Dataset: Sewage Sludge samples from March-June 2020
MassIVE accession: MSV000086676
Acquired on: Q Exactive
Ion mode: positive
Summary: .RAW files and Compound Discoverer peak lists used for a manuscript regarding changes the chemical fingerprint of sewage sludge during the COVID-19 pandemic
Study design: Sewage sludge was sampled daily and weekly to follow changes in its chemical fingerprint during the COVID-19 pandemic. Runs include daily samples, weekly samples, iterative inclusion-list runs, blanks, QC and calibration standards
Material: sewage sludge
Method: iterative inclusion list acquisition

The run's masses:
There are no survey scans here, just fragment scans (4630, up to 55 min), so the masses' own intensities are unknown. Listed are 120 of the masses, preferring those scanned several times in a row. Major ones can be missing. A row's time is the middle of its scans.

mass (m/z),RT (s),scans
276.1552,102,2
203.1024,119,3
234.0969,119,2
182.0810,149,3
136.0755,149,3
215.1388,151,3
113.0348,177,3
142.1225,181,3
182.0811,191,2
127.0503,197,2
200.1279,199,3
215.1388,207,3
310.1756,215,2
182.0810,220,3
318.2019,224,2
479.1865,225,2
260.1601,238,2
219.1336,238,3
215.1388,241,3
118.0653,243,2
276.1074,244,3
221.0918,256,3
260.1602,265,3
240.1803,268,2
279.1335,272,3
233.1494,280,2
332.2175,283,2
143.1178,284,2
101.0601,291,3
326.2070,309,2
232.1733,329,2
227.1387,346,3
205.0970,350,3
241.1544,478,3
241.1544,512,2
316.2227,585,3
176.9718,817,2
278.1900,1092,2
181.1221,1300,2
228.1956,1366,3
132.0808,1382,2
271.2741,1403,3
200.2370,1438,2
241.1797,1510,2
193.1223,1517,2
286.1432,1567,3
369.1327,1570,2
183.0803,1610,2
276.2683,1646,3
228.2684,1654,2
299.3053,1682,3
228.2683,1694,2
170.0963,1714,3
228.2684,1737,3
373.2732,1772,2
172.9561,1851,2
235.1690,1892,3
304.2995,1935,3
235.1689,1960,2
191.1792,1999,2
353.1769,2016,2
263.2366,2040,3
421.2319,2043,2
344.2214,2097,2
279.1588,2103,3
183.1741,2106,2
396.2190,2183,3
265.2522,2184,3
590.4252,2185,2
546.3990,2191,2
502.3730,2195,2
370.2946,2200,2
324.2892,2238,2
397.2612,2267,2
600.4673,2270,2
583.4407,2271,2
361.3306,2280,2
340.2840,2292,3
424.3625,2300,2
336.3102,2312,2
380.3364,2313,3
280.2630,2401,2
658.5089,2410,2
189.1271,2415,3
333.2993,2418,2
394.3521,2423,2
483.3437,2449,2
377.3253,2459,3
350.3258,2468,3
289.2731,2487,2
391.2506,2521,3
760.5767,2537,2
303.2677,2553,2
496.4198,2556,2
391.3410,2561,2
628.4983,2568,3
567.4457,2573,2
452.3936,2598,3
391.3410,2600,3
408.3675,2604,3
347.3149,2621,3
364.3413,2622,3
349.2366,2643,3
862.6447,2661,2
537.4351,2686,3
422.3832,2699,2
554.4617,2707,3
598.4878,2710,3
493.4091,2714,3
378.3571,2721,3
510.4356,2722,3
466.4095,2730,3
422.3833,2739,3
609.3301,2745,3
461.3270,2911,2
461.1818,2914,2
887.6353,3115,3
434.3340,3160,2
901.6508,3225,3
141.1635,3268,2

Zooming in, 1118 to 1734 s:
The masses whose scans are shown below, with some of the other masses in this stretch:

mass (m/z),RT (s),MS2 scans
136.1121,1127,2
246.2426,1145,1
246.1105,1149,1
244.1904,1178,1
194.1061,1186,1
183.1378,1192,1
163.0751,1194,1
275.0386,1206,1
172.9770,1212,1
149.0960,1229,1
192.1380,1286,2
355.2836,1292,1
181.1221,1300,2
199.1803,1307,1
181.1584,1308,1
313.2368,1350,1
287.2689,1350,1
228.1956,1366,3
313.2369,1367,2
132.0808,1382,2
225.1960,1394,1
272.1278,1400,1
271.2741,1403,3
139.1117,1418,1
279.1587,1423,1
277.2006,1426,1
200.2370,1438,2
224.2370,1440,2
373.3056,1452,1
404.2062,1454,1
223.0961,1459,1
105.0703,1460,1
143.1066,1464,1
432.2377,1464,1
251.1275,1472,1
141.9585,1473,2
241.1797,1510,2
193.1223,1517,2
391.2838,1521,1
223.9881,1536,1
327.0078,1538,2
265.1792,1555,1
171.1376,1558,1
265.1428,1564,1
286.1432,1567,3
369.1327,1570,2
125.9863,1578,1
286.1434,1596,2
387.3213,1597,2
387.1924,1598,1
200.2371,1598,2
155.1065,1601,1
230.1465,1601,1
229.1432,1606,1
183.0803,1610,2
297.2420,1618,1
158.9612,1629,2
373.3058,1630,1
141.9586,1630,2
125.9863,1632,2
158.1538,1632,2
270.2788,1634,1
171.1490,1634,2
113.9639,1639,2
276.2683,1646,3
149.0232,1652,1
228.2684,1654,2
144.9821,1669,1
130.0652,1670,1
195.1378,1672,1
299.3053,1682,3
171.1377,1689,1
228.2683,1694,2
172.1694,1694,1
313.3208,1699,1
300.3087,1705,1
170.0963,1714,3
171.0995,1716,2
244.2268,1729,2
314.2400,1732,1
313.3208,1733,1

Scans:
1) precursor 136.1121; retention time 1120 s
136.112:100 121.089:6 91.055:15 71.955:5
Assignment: Composition C9H14N+; not identified further.
Peaks: 91.055 = C7H7+ (loss of C2H7N); 121.089 = C8H11N+•; 136.112 = C9H14N+ (precursor)

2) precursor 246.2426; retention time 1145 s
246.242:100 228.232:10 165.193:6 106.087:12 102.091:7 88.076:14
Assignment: C14H32NO2+; most likely C14H31NO2 as [M+H]+. No structure assigned.
Peaks: 88.076 = C4H10NO+; 102.091 = C5H12NO+; 106.087 = C4H12NO2+; 246.242 = C14H32NO2+ (precursor)
Ranked candidates: 2-[decyl(2-hydroxyethyl)amino]ethanol, CCCCCCCCCCN(CCO)CCO as [M+H]+ 0.44; Myristic acid, CCCCCCCCCCCCCC(=O)O as [M+NH4]+ 0.08; not listed 0.48

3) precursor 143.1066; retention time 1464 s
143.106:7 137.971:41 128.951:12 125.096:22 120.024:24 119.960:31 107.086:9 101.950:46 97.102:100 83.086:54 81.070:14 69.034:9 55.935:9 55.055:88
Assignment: Tentatively gamma-Octanolactone, CCCCC1CCC(=O)O1 (C8H14O2, [M+H]+). Class: Lactones.
Peaks: 55.055 = C4H7+ (loss of C4H8O2); 69.034 = C4H5O+ (loss of C4H10O); 81.070 = C6H9+ (loss of C2H6O2); 83.086 = C6H11+ (loss of C2H4O2); 97.102 = C7H13+ (loss of CH2O2); 107.086 = C8H11+ (loss of 2 H2O); 125.096 = C8H13O+ (loss of H2O); 143.106 = C8H15O2+ (precursor)
Ranked candidates for C8H14O2 [M+H]+: gamma-Octanolactone, CCCCC1CCC(=O)O1 0.51; CCCC1CCCC(=O)O1 0.17; not listed 0.32

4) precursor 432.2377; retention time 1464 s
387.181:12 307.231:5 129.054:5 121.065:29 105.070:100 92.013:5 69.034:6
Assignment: Ion formula probably C24H34NO6+.
Peaks: 69.034 = C4H5O+; 105.070 = C8H9+; 121.065 = C8H9O+; 129.054 = C6H9O3+; 387.181 = C22H27O6+ (loss of C2H7N)

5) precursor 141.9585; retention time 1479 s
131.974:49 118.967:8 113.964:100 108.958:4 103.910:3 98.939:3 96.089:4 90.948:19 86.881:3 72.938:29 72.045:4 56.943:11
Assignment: Likely inorganic or metal-containing ion.

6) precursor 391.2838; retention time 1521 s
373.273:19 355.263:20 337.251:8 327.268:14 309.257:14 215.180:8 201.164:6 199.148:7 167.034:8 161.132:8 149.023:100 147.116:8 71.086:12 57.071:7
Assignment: [M+H]+ of C24H38O4; probably 12-Ketolithocholic acid, CC(CCC(=O)O)C1CCC2C3CCC4CC(O)CCC4(C)C3CC(=O)C12C or a near isomer. Class: Steroids and steroid derivatives.
Peaks: 57.071 = C4H9+; 71.086 = C5H11+; 147.116 = C11H15+; 149.023 = C8H5O3+; 161.132 = C12H17+; 167.034 = C8H7O4+; 199.148 = C15H19+; 201.164 = C15H21+; 215.180 = C16H23+
Ranked candidates for C24H38O4 [M+H]+: 12-Ketolithocholic acid, CC(CCC(=O)O)C1CCC2C3CCC4CC(O)CCC4(C)C3CC(=O)C12C 0.14; 3beta-Hydroxy-11-oxo-5beta-cholan-24-oic Acid, CC(CCC(=O)O)C1CCC2C3CCC4CC(O)CCC4(C)C3C(=O)CC12C 0.12; 3alpha,7beta-Dihydroxy-5beta-chol-22-en-24-oic Acid, CC(C=CC(=O)O)C1CCC2C3C(O)CC4CC(O)CCC4(C)C3CCC12C 0.06; 7beta-Hydroxy-12-oxo-5beta-cholan-24-oic Acid, CC(CCC(=O)O)C1CCC2C3C(O)CC4CCCCC4(C)C3CC(=O)C12C 0.05; not listed 0.63

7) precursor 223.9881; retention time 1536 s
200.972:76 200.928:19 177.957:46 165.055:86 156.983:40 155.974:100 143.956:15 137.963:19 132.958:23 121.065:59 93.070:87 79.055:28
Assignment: Likely inorganic or metal-containing ion. A better scan would help confirm this.

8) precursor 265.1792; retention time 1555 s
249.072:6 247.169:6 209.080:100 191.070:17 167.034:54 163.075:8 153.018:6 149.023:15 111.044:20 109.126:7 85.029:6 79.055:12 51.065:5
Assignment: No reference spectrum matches. No confident formula. Low-mass fragments fit 111.044 C6H7O2+, 85.029 C4H5O2+, 79.055 C6H7+.

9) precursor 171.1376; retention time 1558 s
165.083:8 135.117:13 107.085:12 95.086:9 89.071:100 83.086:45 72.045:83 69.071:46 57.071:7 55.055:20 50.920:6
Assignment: C10H19O2+; most likely C10H18O2 as [M+H]+. No structure assigned.

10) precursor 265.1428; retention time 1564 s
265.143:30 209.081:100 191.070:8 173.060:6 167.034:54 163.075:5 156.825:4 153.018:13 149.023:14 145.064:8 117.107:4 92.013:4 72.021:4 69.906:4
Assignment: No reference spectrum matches. No confident formula. Mass differences fit C4H8 to 209.081. Low-mass fragments fit 149.023 C8H5O3+.

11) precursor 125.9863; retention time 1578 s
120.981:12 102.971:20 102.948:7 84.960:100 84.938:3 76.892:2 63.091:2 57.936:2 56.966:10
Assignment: Likely calcium adduct ion: CaC3H4NO2+.

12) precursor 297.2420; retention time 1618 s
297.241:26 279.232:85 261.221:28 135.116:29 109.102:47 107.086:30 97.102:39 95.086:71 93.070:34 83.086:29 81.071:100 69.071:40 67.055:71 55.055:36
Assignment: A weak lead: FA 18:1;O2, C18H34O4, [M+H-H2O]+.
Peaks: 55.055 = C4H7+; 67.055 = C5H7+; 69.071 = C5H9+; 81.071 = C6H9+; 83.086 = C6H11+; 93.070 = C7H9+; 95.086 = C7H11+; 97.102 = C7H13+; 107.086 = C8H11+; 109.102 = C8H13+; 135.116 = C10H15+; 297.241 = C18H33O3+ (precursor)

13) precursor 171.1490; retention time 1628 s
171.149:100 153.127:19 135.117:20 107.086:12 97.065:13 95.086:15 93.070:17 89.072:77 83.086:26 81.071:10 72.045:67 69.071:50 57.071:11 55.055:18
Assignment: Tentatively 3-Cyclohexyl-1,1-dimethylurea, CN(C)C(=O)NC1CCCCC1 (C9H18N2O, [M+H]+).
Peaks: 55.055 = C4H7+; 57.071 = C4H9+; 69.071 = C5H9+; 72.045 = C3H6NO+ (loss of C6H13N); 81.071 = C6H9+ (loss of C3H10N2O); 83.086 = C6H11+ (loss of C3H8N2O); 89.072 = C3H9N2O+ (loss of C6H10); 93.070 = C7H9+; 95.086 = C7H11+ (loss of C2H8N2O); 97.065 = C6H9O+ (loss of C3H10N2); 107.086 = C8H11+; 171.149 = C9H19N2O+ (precursor)
Ranked candidates for C9H18N2O [M+H]+: 3-Cyclohexyl-1,1-dimethylurea, CN(C)C(=O)NC1CCCCC1 0.59; not listed 0.41

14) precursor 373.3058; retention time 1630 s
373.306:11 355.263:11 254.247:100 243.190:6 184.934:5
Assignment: Ion formula probably C20H41N2O4+.

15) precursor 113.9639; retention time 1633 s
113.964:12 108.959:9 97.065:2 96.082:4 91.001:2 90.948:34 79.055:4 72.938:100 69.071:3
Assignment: Likely iron adduct ion: FeC2H4NO+.

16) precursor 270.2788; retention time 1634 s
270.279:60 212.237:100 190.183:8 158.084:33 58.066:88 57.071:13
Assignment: [M+H]+ of C17H35NO; a weak lead is 4-(dodecylamino)pentan-2-one, CCCCCCCCCCCCNC(C)CC(C)=O or something close to it.
Peaks: 57.071 = C4H9+; 58.066 = C3H8N+; 212.237 = C14H30N+ (loss of C3H6O); 270.279 = C17H36NO+ (precursor)

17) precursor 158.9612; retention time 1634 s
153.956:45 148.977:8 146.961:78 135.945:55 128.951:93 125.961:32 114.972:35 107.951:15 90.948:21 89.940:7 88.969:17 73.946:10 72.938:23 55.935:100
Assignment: Likely inorganic or metal-containing ion.

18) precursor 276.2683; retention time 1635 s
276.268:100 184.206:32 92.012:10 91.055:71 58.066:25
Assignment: [M]+ of C19H34N; probably Benzyl-dimethyl-decylammonium, CCCCCCCCCC[N+](C)(C)Cc1ccccc1 or a near isomer. Class: Benzene and substituted derivatives.
Peaks: 58.066 = C3H8N+; 91.055 = C7H7+; 184.206 = C12H26N+ (loss of C7H8); 276.268 = C19H34N+ (precursor)

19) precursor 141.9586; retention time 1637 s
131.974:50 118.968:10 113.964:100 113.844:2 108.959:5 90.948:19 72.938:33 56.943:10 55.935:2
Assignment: Likely inorganic or metal-containing ion.

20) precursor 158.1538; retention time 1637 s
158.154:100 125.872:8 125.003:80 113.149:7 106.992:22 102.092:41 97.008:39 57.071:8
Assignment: C9H20NO+; most likely C9H19NO as [M+H]+. No structure assigned.

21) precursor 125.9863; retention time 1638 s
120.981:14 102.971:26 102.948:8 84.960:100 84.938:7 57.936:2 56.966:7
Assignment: Likely inorganic or metal-containing ion.

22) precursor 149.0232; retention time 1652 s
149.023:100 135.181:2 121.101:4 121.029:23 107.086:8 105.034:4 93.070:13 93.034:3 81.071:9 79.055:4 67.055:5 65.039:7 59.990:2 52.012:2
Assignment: Composition C8H5O3+; not identified further.

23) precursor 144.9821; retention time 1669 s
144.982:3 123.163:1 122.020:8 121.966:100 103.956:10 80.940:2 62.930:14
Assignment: Likely inorganic or metal-containing ion.

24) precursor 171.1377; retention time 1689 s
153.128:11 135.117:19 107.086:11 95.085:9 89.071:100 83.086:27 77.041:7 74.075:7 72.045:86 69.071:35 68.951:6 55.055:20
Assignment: C10H19O2+; most likely C10H18O2 as [M+H]+. No structure assigned.

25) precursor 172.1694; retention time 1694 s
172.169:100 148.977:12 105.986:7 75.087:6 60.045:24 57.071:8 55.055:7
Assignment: C10H22NO+; most likely C10H21NO as [M+H]+. No structure assigned. Class: Carboxylic acids and derivatives. A better scan would help confirm this.
Peaks: 55.055 = C4H7+; 57.071 = C4H9+; 60.045 = C2H6NO+; 172.169 = C10H22NO+ (precursor)
Ranked candidates for C10H21NO [M+H]+: WS-23, CNC(=O)C(C)(C(C)C)C(C)C 0.32; not listed 0.68

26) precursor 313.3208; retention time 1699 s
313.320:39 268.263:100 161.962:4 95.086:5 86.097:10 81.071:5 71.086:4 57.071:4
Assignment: C19H41N2O+; most likely C19H40N2O as [M+H]+. No structure assigned.

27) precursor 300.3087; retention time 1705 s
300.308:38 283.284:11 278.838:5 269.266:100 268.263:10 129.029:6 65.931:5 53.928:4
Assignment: Composition C18H39N2O+; not identified further. The selected precursor is its M+1 isotope peak.

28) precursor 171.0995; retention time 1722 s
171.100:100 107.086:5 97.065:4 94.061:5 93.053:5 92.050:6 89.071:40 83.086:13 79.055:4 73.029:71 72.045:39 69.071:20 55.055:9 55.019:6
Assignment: Ion formula probably C12H12N+. The selected precursor is its M+1 isotope peak.

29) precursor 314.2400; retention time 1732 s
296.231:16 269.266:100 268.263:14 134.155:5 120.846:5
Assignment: Ion formula probably C18H33O4+. The selected precursor is its M+1 isotope peak.

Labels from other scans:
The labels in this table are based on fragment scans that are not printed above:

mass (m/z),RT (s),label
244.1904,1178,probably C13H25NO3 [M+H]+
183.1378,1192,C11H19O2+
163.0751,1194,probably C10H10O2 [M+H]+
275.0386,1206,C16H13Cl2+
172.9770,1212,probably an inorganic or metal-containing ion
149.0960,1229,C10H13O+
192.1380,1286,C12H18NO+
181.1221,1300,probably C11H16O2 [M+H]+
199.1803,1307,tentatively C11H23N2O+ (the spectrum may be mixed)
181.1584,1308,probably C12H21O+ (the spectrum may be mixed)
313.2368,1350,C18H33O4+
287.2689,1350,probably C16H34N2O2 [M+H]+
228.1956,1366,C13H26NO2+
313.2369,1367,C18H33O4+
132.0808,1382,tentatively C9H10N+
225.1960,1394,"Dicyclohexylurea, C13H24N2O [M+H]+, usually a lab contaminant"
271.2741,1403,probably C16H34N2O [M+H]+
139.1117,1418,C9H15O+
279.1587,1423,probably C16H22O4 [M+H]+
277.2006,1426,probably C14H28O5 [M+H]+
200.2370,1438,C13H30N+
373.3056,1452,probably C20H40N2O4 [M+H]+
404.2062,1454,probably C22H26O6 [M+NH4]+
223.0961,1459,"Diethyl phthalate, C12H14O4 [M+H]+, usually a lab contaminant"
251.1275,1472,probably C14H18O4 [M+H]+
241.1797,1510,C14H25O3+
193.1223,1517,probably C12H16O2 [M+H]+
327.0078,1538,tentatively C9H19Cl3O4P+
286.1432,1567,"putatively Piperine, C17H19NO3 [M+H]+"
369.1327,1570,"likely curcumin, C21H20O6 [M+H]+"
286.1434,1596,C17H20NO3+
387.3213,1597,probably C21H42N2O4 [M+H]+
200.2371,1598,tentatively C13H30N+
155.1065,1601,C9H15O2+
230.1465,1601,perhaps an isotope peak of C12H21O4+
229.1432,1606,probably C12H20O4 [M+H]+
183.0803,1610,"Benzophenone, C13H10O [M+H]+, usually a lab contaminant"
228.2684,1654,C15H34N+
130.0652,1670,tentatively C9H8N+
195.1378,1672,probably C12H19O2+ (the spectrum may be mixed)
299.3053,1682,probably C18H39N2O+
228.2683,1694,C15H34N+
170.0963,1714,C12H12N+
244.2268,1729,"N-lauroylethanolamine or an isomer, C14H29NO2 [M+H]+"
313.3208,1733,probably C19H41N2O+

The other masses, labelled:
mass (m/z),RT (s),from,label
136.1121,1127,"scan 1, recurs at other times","C9H14N+ (perhaps background, or a peak's tail)"
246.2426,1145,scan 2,probably C14H31NO2 [M+H]+
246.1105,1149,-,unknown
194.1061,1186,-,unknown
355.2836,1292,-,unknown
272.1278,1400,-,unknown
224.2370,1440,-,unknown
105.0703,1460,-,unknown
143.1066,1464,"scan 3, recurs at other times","tentatively gamma-Octanolactone, C8H14O2 [M+H]+ (perhaps background, or a peak's tail)"
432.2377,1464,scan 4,tentatively C24H34NO6+
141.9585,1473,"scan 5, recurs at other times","probably an inorganic or metal-containing ion (perhaps background, or a peak's tail)"
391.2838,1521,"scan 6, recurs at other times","likely 12-Ketolithocholic acid or an isomer, C24H38O4 [M+H]+ (perhaps background, or a peak's tail)"
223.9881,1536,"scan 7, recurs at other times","probably an inorganic or metal-containing ion (perhaps background, or a peak's tail)"
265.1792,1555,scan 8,unknown
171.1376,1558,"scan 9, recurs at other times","probably C10H18O2 [M+H]+ (perhaps background, or a peak's tail)"
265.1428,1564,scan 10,unknown
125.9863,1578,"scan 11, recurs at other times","probably a calcium adduct ion (perhaps background, or a peak's tail)"
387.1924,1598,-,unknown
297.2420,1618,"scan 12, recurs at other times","tentatively FA 18:1;O2, C18H34O4 [M+H-H2O]+ (perhaps background, or a peak's tail)"
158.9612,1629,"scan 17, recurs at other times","probably an inorganic or metal-containing ion (perhaps background, or a peak's tail)"
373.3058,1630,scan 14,tentatively C20H41N2O4+
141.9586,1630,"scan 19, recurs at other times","probably an inorganic or metal-containing ion (perhaps background, or a peak's tail)"
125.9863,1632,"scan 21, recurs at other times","probably an inorganic or metal-containing ion (perhaps background, or a peak's tail)"
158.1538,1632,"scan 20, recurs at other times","probably C9H19NO [M+H]+ (perhaps background, or a peak's tail)"
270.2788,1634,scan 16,"tentatively 4-(dodecylamino)pentan-2-one or an isomer, C17H35NO [M+H]+"
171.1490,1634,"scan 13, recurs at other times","tentatively 3-Cyclohexyl-1,1-dimethylurea, C9H18N2O [M+H]+ (perhaps background, or a peak's tail)"
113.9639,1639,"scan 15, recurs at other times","probably an iron adduct ion (perhaps background, or a peak's tail)"
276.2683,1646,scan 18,"likely Benzyl-dimethyl-decylammonium or an isomer, C19H34N [M]+, usually a lab contaminant"
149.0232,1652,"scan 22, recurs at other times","probably C8H5O3+ (perhaps background, or a peak's tail)"
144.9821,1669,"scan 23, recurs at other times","probably an inorganic or metal-containing ion (perhaps background, or a peak's tail)"
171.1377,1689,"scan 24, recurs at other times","probably C10H18O2 [M+H]+ (perhaps background, or a peak's tail)"
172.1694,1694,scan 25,probably C10H21NO [M+H]+
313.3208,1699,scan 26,probably C19H40N2O [M+H]+
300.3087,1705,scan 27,perhaps an isotope peak of C18H39N2O+
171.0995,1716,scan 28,perhaps an isotope peak of C12H12N+
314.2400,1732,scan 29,perhaps an isotope peak of C18H33O4+